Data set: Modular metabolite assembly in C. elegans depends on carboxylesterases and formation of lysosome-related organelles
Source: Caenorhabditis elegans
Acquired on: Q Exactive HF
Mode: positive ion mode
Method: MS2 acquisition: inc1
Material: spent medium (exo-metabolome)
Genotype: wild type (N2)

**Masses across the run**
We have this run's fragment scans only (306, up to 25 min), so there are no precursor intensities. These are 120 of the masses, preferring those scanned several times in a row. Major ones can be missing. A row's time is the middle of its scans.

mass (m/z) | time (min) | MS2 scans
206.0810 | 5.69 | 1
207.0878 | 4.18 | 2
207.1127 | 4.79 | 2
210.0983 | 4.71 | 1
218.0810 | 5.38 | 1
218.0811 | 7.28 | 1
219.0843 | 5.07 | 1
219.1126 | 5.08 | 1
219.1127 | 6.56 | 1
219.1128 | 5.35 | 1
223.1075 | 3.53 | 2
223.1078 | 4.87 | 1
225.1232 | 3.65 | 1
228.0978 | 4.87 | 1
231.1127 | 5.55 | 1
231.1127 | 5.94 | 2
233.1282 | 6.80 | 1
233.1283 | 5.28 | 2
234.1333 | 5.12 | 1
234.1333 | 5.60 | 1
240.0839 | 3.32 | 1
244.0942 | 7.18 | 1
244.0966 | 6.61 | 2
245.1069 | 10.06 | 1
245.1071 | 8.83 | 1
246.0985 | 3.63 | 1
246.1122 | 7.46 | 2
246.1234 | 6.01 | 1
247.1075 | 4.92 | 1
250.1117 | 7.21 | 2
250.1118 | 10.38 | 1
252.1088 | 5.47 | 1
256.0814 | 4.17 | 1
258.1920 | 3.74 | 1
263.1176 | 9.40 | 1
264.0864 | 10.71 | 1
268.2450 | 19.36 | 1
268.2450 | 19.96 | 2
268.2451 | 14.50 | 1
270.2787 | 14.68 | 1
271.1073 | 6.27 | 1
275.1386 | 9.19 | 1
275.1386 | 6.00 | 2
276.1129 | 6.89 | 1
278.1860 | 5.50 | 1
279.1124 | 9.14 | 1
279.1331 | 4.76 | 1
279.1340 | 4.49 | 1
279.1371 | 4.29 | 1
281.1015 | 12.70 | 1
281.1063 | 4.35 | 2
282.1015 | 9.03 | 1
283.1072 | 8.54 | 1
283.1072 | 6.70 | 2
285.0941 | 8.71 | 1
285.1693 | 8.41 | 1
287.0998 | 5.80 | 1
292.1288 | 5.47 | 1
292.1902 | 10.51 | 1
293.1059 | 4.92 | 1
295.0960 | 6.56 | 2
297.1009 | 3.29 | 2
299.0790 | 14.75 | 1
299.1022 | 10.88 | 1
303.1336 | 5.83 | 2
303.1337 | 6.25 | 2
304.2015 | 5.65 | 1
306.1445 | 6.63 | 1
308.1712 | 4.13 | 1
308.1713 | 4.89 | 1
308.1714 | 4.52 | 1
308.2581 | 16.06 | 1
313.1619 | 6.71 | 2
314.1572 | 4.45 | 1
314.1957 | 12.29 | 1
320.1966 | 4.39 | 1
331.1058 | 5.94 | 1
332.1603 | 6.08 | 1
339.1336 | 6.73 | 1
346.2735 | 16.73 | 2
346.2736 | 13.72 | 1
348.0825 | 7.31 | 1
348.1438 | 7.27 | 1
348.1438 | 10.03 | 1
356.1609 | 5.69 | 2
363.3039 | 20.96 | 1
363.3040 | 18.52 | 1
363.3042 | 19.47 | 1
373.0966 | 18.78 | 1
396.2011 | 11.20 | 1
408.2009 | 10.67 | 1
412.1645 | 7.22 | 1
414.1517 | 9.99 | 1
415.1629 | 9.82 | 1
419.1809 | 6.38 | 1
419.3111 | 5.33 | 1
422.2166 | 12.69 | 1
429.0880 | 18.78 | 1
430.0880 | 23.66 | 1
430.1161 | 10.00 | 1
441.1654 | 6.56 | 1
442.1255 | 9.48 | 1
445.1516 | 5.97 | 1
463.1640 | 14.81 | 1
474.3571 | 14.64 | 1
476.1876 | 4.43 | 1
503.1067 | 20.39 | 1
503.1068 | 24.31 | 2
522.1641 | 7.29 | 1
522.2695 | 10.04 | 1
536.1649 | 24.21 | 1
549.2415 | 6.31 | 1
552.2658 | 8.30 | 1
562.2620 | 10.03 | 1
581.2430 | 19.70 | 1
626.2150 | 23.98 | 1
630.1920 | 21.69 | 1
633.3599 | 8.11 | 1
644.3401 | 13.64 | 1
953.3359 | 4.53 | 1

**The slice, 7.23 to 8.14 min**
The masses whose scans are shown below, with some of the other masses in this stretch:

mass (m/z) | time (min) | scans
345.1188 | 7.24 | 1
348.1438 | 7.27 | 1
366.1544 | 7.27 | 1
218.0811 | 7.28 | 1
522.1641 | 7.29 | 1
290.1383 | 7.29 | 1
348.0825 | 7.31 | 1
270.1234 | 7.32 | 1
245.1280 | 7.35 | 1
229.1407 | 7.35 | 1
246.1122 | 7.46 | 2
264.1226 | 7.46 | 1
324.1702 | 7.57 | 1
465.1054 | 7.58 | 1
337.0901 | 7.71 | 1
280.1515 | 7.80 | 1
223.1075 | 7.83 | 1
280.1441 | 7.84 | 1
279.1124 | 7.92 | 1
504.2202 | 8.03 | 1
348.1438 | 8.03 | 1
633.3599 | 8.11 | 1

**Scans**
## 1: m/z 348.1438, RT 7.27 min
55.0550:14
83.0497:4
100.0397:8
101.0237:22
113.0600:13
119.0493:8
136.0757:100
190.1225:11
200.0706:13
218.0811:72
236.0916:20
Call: Tentative composition C18H22NO6+. Estimated probability 0.87.
Peak formulas, by exact mass: 236.0916: C12H14NO4+ | 218.0811: C12H12NO3+ | 200.0706: C12H10NO2+ | 190.1225: C12H16NO+ | 136.0757: C8H10NO+ | 119.0493: C8H7O+ | 113.0600: C6H9O2+ | 101.0237: C4H5O3+ | 100.0397: C4H6NO2+ | 83.0497: C5H7O+ | 55.0550: C4H7+

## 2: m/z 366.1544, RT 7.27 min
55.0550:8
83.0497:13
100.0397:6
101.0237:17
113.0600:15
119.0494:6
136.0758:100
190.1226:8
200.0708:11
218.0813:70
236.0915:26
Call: Ion formula C18H24NO7+; adduct and structure open. Estimated probability 0.97.
Peak formulas, by exact mass: 236.0915: C12H14NO4+ | 218.0813: C12H12NO3+ | 200.0708: C12H10NO2+ | 190.1226: C12H16NO+ | 136.0758: C8H10NO+ | 119.0494: C8H7O+ | 113.0600: C6H9O2+ | 101.0237: C4H5O3+ | 100.0397: C4H6NO2+ | 83.0497: C5H7O+ | 55.0550: C4H7+

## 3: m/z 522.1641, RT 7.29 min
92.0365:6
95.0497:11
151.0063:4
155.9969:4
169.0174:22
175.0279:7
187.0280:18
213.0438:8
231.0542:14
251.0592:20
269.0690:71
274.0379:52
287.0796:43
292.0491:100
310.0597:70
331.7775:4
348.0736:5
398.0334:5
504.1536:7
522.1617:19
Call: Small ions: 95.0497 C6H7O+. Formula candidates: C21H32NO12S+ 0.36. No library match.

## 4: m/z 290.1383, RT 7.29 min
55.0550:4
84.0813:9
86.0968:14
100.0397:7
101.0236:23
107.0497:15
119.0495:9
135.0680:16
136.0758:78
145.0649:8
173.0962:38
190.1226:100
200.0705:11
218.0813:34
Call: Ion formula C16H20NO4+; adduct and structure open. Estimated probability 0.97.
Peak formulas, by exact mass: 218.0813: C12H12NO3+ (C4H8O lost) | 200.0705: C12H10NO2+ (C4H10O2 lost) | 190.1226: C12H16NO+ | 173.0962: C12H13O+ | 145.0649: C10H9O+ | 136.0758: C8H10NO+ | 135.0680: C8H9NO+• | 119.0495: C8H7O+ | 107.0497: C7H7O+ | 101.0236: C4H5O3+ | 100.0397: C4H6NO2+ | 86.0968: C5H12N+ | 84.0813: C5H10N+ | 55.0550: C4H7+

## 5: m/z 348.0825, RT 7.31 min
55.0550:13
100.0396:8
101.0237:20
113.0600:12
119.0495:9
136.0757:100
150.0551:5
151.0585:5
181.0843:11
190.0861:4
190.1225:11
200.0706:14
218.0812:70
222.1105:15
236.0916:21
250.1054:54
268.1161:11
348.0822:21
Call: Neutral losses: HPO3 to 268.1161, H3PO4 to 250.1054. Small ions: 136.0757 C8H10NO+, 113.0600 C6H9O2+, 101.0237 C4H5O3+, 100.0396 C4H6NO2+. Often a marker: 136.0757 (tyrosine immonium); isomers are possible. Formula: undetermined. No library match.

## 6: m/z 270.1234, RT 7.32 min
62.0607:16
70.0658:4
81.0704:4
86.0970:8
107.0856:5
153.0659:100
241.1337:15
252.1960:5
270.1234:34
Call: Formula C15H15N3O2 ([M+H]+), rings plus double bonds: 10. No structure assigned.
Peak formulas, by exact mass: 270.1234: C15H16N3O2+ (precursor) | 153.0659: C7H9N2O2+ | 107.0856: C8H11+ | 81.0704: C6H9+ | 70.0658: C4H8N+ | 62.0607: C2H8NO+

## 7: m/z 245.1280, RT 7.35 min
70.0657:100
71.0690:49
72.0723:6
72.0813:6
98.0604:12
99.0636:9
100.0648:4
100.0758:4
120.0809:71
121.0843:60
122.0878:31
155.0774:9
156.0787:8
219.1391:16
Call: [M+H]+ of C14H16N2O2; probably cyclo(L-Phe-D-Pro), O=C1NC(Cc2ccccc2)C(=O)N2CCCC12 or a near isomer. Estimated probability 0.86. Likely class: Carboxylic acids and derivatives.
Peak formulas, by exact mass: 120.0809: C8H10N+ | 100.0758: C5H10NO+ | 98.0604: C5H8NO+ | 72.0813: C4H10N+ | 70.0657: C4H8N+

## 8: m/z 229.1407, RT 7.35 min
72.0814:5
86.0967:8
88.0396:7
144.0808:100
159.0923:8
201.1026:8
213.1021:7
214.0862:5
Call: Formula: undetermined. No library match.

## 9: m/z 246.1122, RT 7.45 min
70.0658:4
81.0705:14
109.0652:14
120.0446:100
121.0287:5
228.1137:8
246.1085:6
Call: Ion formula C14H16NO3+; adduct and structure open. Estimated probability 0.99.
Peak formulas, by exact mass: 121.0287: C7H5O2+ | 120.0446: C7H6NO+ | 109.0652: C7H9O+ | 81.0705: C6H9+ | 70.0658: C4H8N+

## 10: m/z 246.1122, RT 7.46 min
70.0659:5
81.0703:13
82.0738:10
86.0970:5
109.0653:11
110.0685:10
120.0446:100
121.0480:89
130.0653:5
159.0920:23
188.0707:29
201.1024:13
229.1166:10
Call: Tentative composition C14H16NO3+. Estimated probability 0.81.
Peak formulas, by exact mass: 188.0707: C11H10NO2+ (C3H6O lost) | 130.0653: C9H8N+ | 120.0446: C7H6NO+ | 109.0653: C7H9O+ | 81.0703: C6H9+ | 70.0659: C4H8N+

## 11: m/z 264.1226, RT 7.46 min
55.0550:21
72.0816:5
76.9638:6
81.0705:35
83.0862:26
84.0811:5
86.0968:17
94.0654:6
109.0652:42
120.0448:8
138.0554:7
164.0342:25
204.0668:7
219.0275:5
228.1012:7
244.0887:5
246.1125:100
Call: Ion C14H18NO4+, likely [M+H]+ of C14H17NO4; structure open. Estimated probability 0.96. Likely class: Benzene and substituted derivatives.
Peak formulas, by exact mass: 246.1125: C14H16NO3+ (H2O lost) | 204.0668: C11H10NO3+ (C3H8O lost) | 164.0342: C8H6NO3+ | 138.0554: C7H8NO2+ | 120.0448: C7H6NO+ | 109.0652: C7H9O+ | 94.0654: C6H8N+ | 86.0968: C5H12N+ | 84.0811: C5H10N+ | 83.0862: C6H11+ | 81.0705: C6H9+ | 72.0816: C4H10N+ | 55.0550: C4H7+

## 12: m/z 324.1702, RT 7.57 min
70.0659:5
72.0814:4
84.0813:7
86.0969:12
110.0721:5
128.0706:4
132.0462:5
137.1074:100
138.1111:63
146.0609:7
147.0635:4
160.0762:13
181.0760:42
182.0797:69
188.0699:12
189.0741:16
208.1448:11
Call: Small ions: 137.1074 C8H13N2+, 86.0969 C5H12N+, 84.0813 C5H10N+, 70.0659 C4H8N+. Formula: undetermined. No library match.

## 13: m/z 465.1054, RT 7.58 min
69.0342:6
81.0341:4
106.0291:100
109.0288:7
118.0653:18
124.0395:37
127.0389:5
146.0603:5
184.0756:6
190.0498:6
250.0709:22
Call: Small ions: 127.0389 C6H7O3+, 124.0395 C6H6NO2+, 118.0653 C8H8N+, 109.0288 C6H5O2+, 69.0342 C4H5O+. Formula candidates: C25H18N2NaO6+ 0.13. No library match.

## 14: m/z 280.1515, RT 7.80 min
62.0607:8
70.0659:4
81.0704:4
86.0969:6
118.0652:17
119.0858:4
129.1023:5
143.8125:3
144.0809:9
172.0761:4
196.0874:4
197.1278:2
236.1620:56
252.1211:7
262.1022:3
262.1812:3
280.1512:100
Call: Tentative composition C13H23NNaO4+. Estimated probability 0.64.
Possible structures for C13H23NO4 [M+Na]+ (probability): CC(=O)NC1C(C)OC2COC(C)(C)OC2C1C, p=0.12 | something else, p=0.88
Peak formulas, by exact mass: 280.1512: C13H23NNaO4+ (precursor) | 252.1211: C11H19NNaO4+ (C2H4 lost) | 236.1620: C12H23NNaO2+ (CO2 lost) | 144.0809: C10H10N+ | 119.0858: C9H11+ | 118.0652: C8H8N+ | 86.0969: C5H12N+ | 81.0704: C6H9+ | 70.0659: C4H8N+ | 62.0607: C2H8NO+

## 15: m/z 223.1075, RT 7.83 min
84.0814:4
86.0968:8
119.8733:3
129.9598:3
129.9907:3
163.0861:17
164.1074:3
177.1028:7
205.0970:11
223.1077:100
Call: Ion formula C11H15N2O3+; adduct and structure open. Estimated probability 0.99.
Peak formulas, by exact mass: 223.1077: C11H15N2O3+ (precursor) | 205.0970: C11H13N2O2+ (H2O lost) | 177.1028: C10H13N2O+ (CH2O2 lost) | 164.1074: C10H14NO+ (CHNO2 lost) | 163.0861: C9H11N2O+ (C2H4O2 lost) | 86.0968: C5H12N+ | 84.0814: C5H10N+

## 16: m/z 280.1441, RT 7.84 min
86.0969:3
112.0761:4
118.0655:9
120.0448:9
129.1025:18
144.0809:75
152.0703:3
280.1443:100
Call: Ion C17H18N3O+, likely [M+H]+ of C17H17N3O; structure open. Estimated probability 0.87. Likely class: Indoles and derivatives.
Possible structures for C17H17N3O [M+H]+ (probability): 4-amino-N-[2-(1H-indol-3-yl)ethyl]benzamide, Nc1ccc(C(=O)NCCc2c[nH]c3ccccc23)cc1, p=0.27 | 3-amino-N-[2-(1H-indol-3-yl)ethyl]benzamide, Nc1cccc(C(=O)NCCc2c[nH]c3ccccc23)c1, p=0.12 | 2-amino-N-[2-(1H-indol-3-yl)ethyl]benzamide, Nc1ccccc1C(=O)NCCc1c[nH]c2ccccc12, p=0.08 | O=C(NCCc1c[nH]c2ccccc12)Nc1ccccc1, p=0.06 | N-[2-(1H-indol-3-yl)ethyl]-2-pyridin-4-ylacetamide, O=C(Cc1ccncc1)NCCc1c[nH]c2ccccc12, p=0.05 | something else, p=0.42
Peak formulas, by exact mass: 280.1443: C17H18N3O+ (precursor) | 144.0809: C10H10N+ | 120.0448: C7H6NO+ | 118.0655: C8H8N+ | 112.0761: C6H10NO+ | 86.0969: C5H12N+

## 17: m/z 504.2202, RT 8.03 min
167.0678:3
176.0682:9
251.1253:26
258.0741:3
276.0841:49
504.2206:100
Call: Formula candidates: C24H35NNaO9+ 0.72. The first would be C24H35NO9 as [M+Na]+. Under C24H35NNaO9+: fragment formulas: 276.0841 C12H15NNaO5+, 258.0741 C12H13NNaO4+, 251.1253 C12H20NaO4+, 176.0682 C8H11NNaO2+, 167.0678 C7H12NaO3+. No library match.

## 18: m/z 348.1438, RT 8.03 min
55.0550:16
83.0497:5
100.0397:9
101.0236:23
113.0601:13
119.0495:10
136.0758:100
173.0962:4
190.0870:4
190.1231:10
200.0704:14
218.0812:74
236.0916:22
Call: Tentative composition C18H22NO6+. Estimated probability 0.87.
Peak formulas, by exact mass: 236.0916: C12H14NO4+ | 218.0812: C12H12NO3+ | 200.0704: C12H10NO2+ | 190.1231: C12H16NO+ | 190.0870: C11H12NO2+ | 173.0962: C12H13O+ | 136.0758: C8H10NO+ | 119.0495: C8H7O+ | 113.0601: C6H9O2+ | 101.0236: C4H5O3+ | 100.0397: C4H6NO2+ | 83.0497: C5H7O+ | 55.0550: C4H7+

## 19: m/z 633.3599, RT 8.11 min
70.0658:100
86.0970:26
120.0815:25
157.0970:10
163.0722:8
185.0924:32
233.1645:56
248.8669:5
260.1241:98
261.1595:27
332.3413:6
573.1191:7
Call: Tentative composition C31H49N6O8+. This spectrum alone may not be enough to confirm it. Estimated probability 0.66.
Peak formulas, by exact mass: 261.1595: C15H21N2O2+ | 260.1241: C10H18N3O5+ | 233.1645: C14H21N2O+ | 185.0924: C8H13N2O3+ | 157.0970: C7H13N2O2+ | 120.0815: C8H10N+ | 86.0970: C5H12N+ | 70.0658: C4H8N+

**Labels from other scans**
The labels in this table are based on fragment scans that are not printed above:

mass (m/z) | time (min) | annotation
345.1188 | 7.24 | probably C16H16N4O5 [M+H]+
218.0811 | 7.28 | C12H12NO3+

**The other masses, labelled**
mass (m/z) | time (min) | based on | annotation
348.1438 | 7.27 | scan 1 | tentatively C18H22NO6+
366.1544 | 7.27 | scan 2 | C18H24NO7+
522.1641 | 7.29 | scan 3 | not assigned
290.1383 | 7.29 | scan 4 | C16H20NO4+
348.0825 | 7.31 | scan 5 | not assigned
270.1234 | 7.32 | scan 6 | probably C15H15N3O2 [M+H]+
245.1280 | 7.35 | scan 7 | likely cyclo(L-Phe-D-Pro) or an isomer, C14H16N2O2 [M+H]+
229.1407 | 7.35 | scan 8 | not assigned
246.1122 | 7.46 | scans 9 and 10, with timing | probably [M+H-H2O]+ of the molecule that gives 264.1226 (C14H17NO4)
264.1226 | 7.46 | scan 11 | probably C14H17NO4 [M+H]+
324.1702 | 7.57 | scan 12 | not assigned
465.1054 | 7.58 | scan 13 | not assigned
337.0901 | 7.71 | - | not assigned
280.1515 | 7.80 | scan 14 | tentatively C13H23NNaO4+
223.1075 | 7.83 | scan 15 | C11H15N2O3+
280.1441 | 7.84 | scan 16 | probably C17H17N3O [M+H]+
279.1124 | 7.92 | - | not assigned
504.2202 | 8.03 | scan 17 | not assigned
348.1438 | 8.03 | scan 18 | tentatively C18H22NO6+
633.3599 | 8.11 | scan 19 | tentatively C31H49N6O8+

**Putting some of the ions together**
- At 7.46 min, 2 masses probably come from one molecule, C14H17NO4: 264.1226 [M+H]+ and 246.1122 [M+H-H2O]+.